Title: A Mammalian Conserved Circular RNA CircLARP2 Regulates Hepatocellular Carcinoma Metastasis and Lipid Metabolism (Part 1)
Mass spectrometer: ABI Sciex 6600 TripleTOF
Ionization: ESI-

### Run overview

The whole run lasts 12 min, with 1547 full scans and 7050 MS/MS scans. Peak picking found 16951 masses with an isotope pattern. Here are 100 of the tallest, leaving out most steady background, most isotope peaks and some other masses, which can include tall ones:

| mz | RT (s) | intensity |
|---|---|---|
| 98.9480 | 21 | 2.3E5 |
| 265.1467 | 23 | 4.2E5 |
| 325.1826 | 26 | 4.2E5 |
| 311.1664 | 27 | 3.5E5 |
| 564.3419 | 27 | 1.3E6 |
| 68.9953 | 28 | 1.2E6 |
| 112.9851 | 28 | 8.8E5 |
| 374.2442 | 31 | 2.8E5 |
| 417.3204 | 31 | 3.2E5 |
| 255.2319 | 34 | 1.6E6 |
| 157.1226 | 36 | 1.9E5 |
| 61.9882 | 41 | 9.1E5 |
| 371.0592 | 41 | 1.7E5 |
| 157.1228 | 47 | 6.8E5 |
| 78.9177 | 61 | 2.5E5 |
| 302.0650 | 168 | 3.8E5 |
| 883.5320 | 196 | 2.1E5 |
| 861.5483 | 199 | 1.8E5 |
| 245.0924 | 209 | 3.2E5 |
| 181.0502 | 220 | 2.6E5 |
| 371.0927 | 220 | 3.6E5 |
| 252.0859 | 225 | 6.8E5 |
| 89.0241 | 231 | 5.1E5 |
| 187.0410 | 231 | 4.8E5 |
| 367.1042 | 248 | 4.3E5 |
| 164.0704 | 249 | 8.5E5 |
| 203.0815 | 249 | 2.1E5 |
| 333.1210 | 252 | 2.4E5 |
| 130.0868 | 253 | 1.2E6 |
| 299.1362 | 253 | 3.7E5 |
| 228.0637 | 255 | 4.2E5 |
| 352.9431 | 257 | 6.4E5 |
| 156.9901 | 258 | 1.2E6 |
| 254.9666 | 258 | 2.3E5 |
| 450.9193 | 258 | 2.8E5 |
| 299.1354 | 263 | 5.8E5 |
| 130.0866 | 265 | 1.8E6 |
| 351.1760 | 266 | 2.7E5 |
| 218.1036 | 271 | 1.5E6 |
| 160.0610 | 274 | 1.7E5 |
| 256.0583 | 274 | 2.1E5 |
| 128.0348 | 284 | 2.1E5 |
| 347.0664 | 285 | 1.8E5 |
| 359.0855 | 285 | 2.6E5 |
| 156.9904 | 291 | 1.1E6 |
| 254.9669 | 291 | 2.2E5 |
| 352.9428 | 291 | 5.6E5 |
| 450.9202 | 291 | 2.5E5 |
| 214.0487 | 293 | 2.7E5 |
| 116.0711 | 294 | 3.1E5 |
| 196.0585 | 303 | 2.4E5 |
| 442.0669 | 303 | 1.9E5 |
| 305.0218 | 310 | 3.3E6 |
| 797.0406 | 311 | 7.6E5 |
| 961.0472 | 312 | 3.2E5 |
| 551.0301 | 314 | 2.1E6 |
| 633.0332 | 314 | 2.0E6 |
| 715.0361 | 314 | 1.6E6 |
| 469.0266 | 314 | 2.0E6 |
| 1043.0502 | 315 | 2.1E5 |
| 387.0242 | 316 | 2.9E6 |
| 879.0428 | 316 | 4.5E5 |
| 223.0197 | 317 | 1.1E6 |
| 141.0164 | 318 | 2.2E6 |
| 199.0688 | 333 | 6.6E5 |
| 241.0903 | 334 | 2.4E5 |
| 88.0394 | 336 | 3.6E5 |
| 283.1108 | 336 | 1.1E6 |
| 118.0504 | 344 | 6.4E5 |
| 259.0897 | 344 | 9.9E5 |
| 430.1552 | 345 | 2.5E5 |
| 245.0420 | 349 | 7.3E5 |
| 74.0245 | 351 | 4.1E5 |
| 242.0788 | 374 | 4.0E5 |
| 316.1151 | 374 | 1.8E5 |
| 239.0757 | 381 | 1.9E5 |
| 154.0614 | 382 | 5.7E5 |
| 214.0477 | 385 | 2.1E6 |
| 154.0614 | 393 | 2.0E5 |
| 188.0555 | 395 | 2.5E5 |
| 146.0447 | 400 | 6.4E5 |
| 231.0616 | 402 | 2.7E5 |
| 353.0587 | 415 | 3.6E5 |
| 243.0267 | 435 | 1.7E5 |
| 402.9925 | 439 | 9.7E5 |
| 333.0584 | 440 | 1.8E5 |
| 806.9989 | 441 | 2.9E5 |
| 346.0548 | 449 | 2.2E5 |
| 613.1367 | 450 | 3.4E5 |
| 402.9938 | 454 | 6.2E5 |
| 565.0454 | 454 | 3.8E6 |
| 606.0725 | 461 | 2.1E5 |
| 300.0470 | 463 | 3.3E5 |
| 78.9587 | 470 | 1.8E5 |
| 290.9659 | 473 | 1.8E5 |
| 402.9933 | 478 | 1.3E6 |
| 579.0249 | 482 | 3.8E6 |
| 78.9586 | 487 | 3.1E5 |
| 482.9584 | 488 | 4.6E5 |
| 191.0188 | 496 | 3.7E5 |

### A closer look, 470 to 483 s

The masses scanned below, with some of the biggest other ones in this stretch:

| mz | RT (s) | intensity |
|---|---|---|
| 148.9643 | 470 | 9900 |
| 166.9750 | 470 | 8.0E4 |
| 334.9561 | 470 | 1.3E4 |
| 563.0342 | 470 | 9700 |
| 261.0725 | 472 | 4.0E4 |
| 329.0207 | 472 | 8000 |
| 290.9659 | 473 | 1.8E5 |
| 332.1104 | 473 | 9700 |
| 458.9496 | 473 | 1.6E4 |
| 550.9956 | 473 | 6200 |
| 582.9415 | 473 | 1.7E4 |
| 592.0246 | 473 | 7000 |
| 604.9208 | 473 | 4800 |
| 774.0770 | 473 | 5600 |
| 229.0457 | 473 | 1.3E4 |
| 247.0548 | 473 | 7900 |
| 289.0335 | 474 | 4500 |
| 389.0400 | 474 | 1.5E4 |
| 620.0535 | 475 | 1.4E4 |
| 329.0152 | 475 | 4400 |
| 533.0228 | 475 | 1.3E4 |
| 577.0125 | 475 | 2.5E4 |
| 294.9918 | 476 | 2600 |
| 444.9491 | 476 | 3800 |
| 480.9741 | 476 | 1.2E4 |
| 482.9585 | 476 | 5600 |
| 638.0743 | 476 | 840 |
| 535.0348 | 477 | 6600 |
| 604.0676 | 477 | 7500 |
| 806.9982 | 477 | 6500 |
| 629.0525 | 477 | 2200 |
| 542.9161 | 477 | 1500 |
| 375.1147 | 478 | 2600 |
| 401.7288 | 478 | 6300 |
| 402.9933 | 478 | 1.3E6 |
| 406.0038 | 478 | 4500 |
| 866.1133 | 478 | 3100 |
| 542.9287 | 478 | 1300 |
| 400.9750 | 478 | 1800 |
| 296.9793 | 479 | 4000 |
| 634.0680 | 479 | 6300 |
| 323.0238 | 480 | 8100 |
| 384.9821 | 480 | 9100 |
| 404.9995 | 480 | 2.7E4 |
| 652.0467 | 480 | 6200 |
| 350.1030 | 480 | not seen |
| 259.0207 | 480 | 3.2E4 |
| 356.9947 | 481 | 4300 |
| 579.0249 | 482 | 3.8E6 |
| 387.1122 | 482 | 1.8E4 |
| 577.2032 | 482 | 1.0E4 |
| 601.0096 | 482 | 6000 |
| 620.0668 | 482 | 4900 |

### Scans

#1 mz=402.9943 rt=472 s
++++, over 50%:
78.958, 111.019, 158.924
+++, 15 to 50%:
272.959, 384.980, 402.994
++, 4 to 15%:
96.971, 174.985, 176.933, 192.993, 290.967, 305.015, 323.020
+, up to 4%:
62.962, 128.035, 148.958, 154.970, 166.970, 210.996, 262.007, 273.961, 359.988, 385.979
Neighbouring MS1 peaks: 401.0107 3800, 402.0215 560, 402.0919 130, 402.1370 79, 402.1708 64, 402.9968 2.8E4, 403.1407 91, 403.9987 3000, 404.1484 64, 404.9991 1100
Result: [M-H]-, C9H14N2O12P2, O=c1ccn(C2OC(COP(=O)(O)OP(=O)(O)O)C(O)C2O)c(=O)[nH]1, Uridine 5'-diphosphate [level 2]. Class: Pyrimidine nucleotides.
Annotated peaks: 402.994 C9H13N2O12P2- precursor; 192.993 C4H7N2O3P2-; 111.019 C4H3N2O2-; 96.971 H2O4P- dihydrogen phosphate; 78.958 O3P- metaphosphate

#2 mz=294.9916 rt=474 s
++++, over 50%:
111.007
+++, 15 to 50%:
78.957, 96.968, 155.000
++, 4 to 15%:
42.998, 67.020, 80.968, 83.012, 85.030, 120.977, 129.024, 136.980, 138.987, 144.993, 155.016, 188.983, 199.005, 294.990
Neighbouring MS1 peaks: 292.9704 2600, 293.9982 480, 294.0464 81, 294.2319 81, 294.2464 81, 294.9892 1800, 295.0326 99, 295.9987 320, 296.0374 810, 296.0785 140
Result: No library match. No formula scored well. Low-mass fragments fit 85.030 C4H5O2-, 67.020 C4H3O-.

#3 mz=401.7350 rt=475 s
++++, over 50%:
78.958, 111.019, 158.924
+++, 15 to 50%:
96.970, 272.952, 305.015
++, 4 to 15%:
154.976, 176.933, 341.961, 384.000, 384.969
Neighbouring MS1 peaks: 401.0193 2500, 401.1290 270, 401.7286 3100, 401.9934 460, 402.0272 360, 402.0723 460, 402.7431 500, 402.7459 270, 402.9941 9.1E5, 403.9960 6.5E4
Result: Reads as inorganic or metal-containing ion.

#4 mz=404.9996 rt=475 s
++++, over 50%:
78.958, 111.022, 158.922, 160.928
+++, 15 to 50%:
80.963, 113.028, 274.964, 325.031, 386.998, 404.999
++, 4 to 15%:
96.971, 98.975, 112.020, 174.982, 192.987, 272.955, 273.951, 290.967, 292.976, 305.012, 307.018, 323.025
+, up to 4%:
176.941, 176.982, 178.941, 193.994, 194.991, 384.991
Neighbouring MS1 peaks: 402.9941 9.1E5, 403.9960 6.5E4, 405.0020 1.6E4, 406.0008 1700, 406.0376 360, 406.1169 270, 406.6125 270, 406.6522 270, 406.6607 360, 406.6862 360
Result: Ion formula probably C9H13N2O12P2-. What was isolated is the M+2 isotope of that ion.

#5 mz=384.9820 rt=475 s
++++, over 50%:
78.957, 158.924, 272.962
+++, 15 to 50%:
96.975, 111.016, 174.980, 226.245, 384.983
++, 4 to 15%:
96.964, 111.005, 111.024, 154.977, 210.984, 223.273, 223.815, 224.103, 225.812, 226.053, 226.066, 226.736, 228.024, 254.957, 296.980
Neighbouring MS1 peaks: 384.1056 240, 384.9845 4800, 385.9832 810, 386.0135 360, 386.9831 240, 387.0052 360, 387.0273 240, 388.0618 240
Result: Comes out with scan 1, and together they fit one molecule, C9H14N2O12P2, as [M-H]- there and [M-H-H2O]- here. The ion is then C9H11N2O11P2-.

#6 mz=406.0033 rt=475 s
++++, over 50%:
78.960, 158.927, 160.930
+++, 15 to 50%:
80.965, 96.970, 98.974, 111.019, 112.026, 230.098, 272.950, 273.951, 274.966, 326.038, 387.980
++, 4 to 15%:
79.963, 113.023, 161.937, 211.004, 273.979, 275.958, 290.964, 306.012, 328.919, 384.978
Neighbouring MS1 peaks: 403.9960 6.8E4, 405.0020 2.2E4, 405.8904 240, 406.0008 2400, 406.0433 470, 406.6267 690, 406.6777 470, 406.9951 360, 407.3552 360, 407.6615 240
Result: Reads as inorganic or metal-containing ion.

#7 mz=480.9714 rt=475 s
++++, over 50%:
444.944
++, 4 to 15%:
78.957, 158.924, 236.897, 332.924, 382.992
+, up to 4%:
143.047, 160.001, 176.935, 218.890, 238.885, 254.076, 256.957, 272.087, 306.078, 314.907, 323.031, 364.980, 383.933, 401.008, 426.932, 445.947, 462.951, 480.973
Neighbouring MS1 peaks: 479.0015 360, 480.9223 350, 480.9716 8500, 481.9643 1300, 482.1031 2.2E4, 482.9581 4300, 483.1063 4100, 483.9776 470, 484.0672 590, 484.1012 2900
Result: Reads as inorganic or metal-containing ion.

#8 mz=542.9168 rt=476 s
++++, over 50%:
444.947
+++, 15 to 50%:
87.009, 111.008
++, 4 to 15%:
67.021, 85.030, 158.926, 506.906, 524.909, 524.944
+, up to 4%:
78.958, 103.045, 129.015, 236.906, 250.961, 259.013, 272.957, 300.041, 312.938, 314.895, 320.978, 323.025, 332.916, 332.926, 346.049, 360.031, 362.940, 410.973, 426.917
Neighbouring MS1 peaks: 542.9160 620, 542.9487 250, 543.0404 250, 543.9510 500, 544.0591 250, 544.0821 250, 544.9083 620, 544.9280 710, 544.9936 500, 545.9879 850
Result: Reads as inorganic or metal-containing ion.

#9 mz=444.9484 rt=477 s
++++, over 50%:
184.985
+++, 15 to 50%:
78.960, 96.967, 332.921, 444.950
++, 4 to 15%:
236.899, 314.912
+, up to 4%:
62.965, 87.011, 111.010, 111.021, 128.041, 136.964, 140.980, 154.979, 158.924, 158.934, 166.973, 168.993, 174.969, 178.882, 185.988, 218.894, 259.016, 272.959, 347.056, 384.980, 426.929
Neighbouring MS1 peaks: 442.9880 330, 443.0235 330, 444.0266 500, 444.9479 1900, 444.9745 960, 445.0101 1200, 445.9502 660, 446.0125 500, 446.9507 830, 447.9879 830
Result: Reads as inorganic or metal-containing ion. A better scan would help confirm this. The spectrum may be mixed.

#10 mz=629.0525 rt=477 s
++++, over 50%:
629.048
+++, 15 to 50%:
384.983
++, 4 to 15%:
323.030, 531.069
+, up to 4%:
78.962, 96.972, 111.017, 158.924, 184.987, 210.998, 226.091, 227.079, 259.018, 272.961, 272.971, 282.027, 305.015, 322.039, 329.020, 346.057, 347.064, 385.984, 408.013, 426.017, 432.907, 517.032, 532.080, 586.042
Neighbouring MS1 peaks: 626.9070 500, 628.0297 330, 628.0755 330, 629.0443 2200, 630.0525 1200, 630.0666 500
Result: Likely formula C18H24N4O17P2 ([M-H]-, ion C18H23N4O17P2-). Likely class: Pyrimidine nucleotides.

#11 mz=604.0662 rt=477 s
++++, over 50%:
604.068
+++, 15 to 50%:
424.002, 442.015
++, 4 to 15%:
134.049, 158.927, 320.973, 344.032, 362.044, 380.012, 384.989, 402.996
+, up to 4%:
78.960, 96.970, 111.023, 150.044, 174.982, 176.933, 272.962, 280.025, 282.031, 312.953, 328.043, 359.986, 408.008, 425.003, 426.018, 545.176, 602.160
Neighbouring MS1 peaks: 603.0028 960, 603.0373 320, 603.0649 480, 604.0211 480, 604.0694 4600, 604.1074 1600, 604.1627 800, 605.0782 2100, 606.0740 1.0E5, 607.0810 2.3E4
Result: Ion formula probably C16H24N5O16P2-. A better scan would help confirm this.
Annotated peaks: 604.068 C16H24N5O16P2- precursor; 96.970 H2O4P-; 78.960 O3P-

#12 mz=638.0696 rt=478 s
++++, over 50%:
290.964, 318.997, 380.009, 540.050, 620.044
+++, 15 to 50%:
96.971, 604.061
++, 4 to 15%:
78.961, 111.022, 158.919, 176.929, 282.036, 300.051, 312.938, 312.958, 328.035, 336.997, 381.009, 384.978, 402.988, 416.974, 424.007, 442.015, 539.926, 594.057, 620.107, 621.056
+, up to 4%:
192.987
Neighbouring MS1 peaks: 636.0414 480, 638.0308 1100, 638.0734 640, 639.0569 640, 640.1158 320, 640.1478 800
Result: Ion formula probably C17H26N3O19P2-. Another ion of the same compound would help confirm this. The spectrum may be mixed.
Annotated peaks: 111.022 C2H8O3P-

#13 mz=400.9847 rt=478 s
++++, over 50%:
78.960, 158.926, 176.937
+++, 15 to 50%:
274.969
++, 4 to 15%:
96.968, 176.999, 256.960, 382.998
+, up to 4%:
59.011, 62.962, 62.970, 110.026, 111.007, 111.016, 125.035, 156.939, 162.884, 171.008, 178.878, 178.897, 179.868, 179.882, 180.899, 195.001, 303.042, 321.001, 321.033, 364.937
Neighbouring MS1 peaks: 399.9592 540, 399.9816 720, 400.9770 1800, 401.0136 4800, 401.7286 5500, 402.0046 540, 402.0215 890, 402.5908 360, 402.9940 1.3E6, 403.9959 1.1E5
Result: Reads as inorganic or metal-containing ion.

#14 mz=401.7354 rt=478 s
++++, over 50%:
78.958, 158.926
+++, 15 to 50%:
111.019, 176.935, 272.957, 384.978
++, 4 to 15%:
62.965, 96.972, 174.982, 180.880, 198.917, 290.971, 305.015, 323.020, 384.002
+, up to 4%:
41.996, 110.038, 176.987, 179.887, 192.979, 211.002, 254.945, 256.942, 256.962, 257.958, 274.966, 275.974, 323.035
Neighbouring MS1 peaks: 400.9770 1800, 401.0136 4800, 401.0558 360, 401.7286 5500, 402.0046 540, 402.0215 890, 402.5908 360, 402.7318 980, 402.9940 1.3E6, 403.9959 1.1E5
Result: Reads as inorganic or metal-containing ion.

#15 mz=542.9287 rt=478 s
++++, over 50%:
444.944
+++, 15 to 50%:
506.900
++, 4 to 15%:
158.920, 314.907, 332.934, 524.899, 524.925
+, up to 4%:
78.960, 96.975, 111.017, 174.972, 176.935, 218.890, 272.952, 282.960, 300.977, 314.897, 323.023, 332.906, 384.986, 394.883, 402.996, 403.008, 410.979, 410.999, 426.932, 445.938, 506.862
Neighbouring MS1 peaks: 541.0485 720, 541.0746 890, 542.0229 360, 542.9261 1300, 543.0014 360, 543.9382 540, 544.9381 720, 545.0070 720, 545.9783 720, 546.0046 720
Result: Reads as inorganic or metal-containing ion.

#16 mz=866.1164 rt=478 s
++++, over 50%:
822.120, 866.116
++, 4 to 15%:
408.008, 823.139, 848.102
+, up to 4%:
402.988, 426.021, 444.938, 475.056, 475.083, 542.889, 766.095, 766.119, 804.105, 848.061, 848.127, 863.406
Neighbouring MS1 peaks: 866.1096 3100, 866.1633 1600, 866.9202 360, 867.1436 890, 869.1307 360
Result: Likely Methylmalonyl-CoA, CC(C(=O)O)C(=O)SCCNC(=O)CCNC(=O)C(O)C(C)(C)COP(=O)(O)OP(=O)(O)OCC1OC(n2cnc3c(N)ncnc32)C(O)C1OP(=O)(O)O (C25H40N7O19P3S, [M-H]-).

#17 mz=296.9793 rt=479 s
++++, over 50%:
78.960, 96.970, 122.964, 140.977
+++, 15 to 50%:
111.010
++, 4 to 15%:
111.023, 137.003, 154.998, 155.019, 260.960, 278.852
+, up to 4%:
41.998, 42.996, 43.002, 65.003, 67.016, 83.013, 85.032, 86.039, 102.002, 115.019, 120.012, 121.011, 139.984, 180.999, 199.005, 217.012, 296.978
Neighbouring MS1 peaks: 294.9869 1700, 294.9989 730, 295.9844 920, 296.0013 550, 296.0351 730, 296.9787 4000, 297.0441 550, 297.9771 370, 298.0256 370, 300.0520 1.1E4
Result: Reads as inorganic or metal-containing ion.

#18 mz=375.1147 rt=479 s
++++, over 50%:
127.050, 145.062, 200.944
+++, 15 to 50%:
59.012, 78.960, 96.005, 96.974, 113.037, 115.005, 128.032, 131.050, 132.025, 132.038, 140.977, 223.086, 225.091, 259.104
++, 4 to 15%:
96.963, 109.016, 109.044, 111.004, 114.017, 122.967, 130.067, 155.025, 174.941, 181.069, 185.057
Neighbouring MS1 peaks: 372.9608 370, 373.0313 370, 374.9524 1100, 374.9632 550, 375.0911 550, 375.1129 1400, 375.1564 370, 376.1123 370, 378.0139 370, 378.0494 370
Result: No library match. No formula scored well. Low-mass fragments fit 130.067 C9H8N-. The spectrum may be mixed.

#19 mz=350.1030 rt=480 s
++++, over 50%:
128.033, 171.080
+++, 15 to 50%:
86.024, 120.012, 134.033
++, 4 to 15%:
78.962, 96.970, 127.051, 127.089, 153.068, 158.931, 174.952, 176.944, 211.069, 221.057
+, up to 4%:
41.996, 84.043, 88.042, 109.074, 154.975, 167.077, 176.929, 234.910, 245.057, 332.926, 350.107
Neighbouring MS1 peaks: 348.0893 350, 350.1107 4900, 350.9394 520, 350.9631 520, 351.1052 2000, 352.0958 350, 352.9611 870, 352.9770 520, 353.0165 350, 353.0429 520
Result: Likely formula C12H21N3O7S ([M-H]-, ion C12H20N3O7S-). Likely class: Carboxylic acids and derivatives.
Annotated peaks: 221.057 C10H9N2O4-; 153.068 C7H9N2O2-; 127.051 C5H7N2O2-; 120.012 C3H6NO2S-; 86.024 C3H4NO2-

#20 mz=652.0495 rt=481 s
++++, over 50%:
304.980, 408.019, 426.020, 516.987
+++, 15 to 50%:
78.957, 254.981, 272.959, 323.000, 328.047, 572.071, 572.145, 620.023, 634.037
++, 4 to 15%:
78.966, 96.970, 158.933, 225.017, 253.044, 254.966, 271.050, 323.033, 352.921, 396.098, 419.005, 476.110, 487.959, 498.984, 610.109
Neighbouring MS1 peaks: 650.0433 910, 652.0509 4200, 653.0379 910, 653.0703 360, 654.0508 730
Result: Likely formula C16H26N5O17P3 ([M-H]-, ion C16H25N5O17P3-). A better scan would help confirm this.
Ranked candidates for C16H26N5O17P3 [M-H]-: COC1OC(COP(=O)(O)OP(=O)(O)OCC2OC(n3cnc4c(N)ncnc43)C(OP(=O)(O)O)C2O)C(O)C1O (in silico) (0.11); not listed (0.89)
Annotated peaks: 634.037 C16H23N5O16P3- (loss of H2O); 620.023 C15H21N5O16P3- (loss of CH4O); 96.970 H2O4P-

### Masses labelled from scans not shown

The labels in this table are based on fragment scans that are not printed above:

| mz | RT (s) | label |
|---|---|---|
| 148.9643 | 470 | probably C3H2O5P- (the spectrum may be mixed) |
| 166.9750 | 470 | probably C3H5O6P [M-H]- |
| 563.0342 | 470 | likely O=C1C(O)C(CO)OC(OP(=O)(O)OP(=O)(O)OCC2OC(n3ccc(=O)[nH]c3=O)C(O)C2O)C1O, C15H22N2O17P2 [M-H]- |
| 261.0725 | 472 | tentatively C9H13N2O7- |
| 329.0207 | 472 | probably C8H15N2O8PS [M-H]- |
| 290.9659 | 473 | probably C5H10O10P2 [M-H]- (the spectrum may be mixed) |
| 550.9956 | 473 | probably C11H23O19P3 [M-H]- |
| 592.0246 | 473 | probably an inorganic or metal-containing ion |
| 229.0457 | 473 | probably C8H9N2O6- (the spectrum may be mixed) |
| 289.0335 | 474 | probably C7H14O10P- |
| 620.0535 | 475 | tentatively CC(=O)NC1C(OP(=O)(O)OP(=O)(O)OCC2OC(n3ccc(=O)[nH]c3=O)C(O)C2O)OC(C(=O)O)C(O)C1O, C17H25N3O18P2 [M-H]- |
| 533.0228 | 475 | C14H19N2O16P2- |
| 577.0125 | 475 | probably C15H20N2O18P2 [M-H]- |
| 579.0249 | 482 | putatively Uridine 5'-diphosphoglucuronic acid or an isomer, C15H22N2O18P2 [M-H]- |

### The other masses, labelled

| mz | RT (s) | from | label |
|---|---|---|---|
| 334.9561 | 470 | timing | probably [2M-H]- of the molecule that gives 166.9750 (C3H5O6P) |
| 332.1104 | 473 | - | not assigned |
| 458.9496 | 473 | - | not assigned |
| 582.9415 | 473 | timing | probably [2M-H]- of the molecule that gives 290.9659 (C5H10O10P2) |
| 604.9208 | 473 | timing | probably [2M+Na-2H]- of the molecule that gives 290.9659 (C5H10O10P2) |
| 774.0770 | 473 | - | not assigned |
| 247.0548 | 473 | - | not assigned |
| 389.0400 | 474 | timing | probably [M+CH3COO]- of the molecule that gives 329.0207 (C8H15N2O8PS) |
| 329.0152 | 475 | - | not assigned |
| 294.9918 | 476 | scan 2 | not assigned |
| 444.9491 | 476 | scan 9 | probably an inorganic or metal-containing ion |
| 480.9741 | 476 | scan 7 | probably an inorganic or metal-containing ion |
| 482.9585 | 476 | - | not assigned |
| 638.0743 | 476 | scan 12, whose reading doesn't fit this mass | not assigned |
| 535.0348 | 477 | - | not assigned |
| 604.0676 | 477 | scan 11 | tentatively C16H24N5O16P2- |
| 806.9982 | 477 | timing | probably [2M-H]- of the molecule that gives 402.9933 (putatively Uridine 5'-diphosphate) |
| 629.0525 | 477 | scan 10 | probably C18H24N4O17P2 [M-H]- |
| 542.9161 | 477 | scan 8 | probably an inorganic or metal-containing ion |
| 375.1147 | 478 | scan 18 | not assigned |
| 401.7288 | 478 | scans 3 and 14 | probably an inorganic or metal-containing ion |
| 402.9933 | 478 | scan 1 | putatively Uridine 5'-diphosphate, C9H14N2O12P2 [M-H]- |
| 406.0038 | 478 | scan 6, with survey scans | probably an isotope peak of 402.9933 |
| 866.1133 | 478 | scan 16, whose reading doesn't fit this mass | not assigned |
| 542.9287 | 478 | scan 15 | probably an inorganic or metal-containing ion |
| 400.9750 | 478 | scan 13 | probably an inorganic or metal-containing ion |
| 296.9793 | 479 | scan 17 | probably an inorganic or metal-containing ion |
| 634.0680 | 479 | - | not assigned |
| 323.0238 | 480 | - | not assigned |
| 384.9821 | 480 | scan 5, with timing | probably [M-H-H2O]- of the molecule that gives 402.9933 (putatively Uridine 5'-diphosphate) |
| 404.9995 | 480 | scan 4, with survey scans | probably an isotope peak of 402.9933 |
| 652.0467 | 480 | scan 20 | probably C16H26N5O17P3 [M-H]- |
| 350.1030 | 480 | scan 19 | probably C12H21N3O7S [M-H]- (not in the survey scan, so doubtful) |
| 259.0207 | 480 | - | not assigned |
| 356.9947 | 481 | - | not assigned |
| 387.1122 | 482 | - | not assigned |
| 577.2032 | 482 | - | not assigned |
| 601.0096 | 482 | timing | probably [M+Na-2H]- of the molecule that gives 579.0249 (putatively Uridine 5'-diphosphoglucuronic acid or an isomer) |
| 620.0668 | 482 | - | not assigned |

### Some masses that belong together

- At 470 s, 2 masses probably come from one molecule, C3H5O6P: 166.9750 [M-H]- and 334.9561 [2M-H]-.
- At 472 s, 2 masses probably come from one molecule, C8H15N2O8PS: 329.0207 [M-H]- and 389.0400 [M+CH3COO]-.
- At 473 s, 3 masses probably come from one molecule, C5H10O10P2: 290.9659 [M-H]-, 582.9415 [2M-H]- and 604.9208 [2M+Na-2H]-.
- At 478 s, 3 masses probably come from one molecule, putatively Uridine 5'-diphosphate (C9H14N2O12P2): 402.9933 [M-H]-, 384.9821 [M-H-H2O]- and 806.9982 [2M-H]-.
- At 482 s, 2 masses probably come from one molecule, putatively Uridine 5'-diphosphoglucuronic acid or an isomer (C15H22N2O18P2): 579.0249 [M-H]- and 601.0096 [M+Na-2H]-.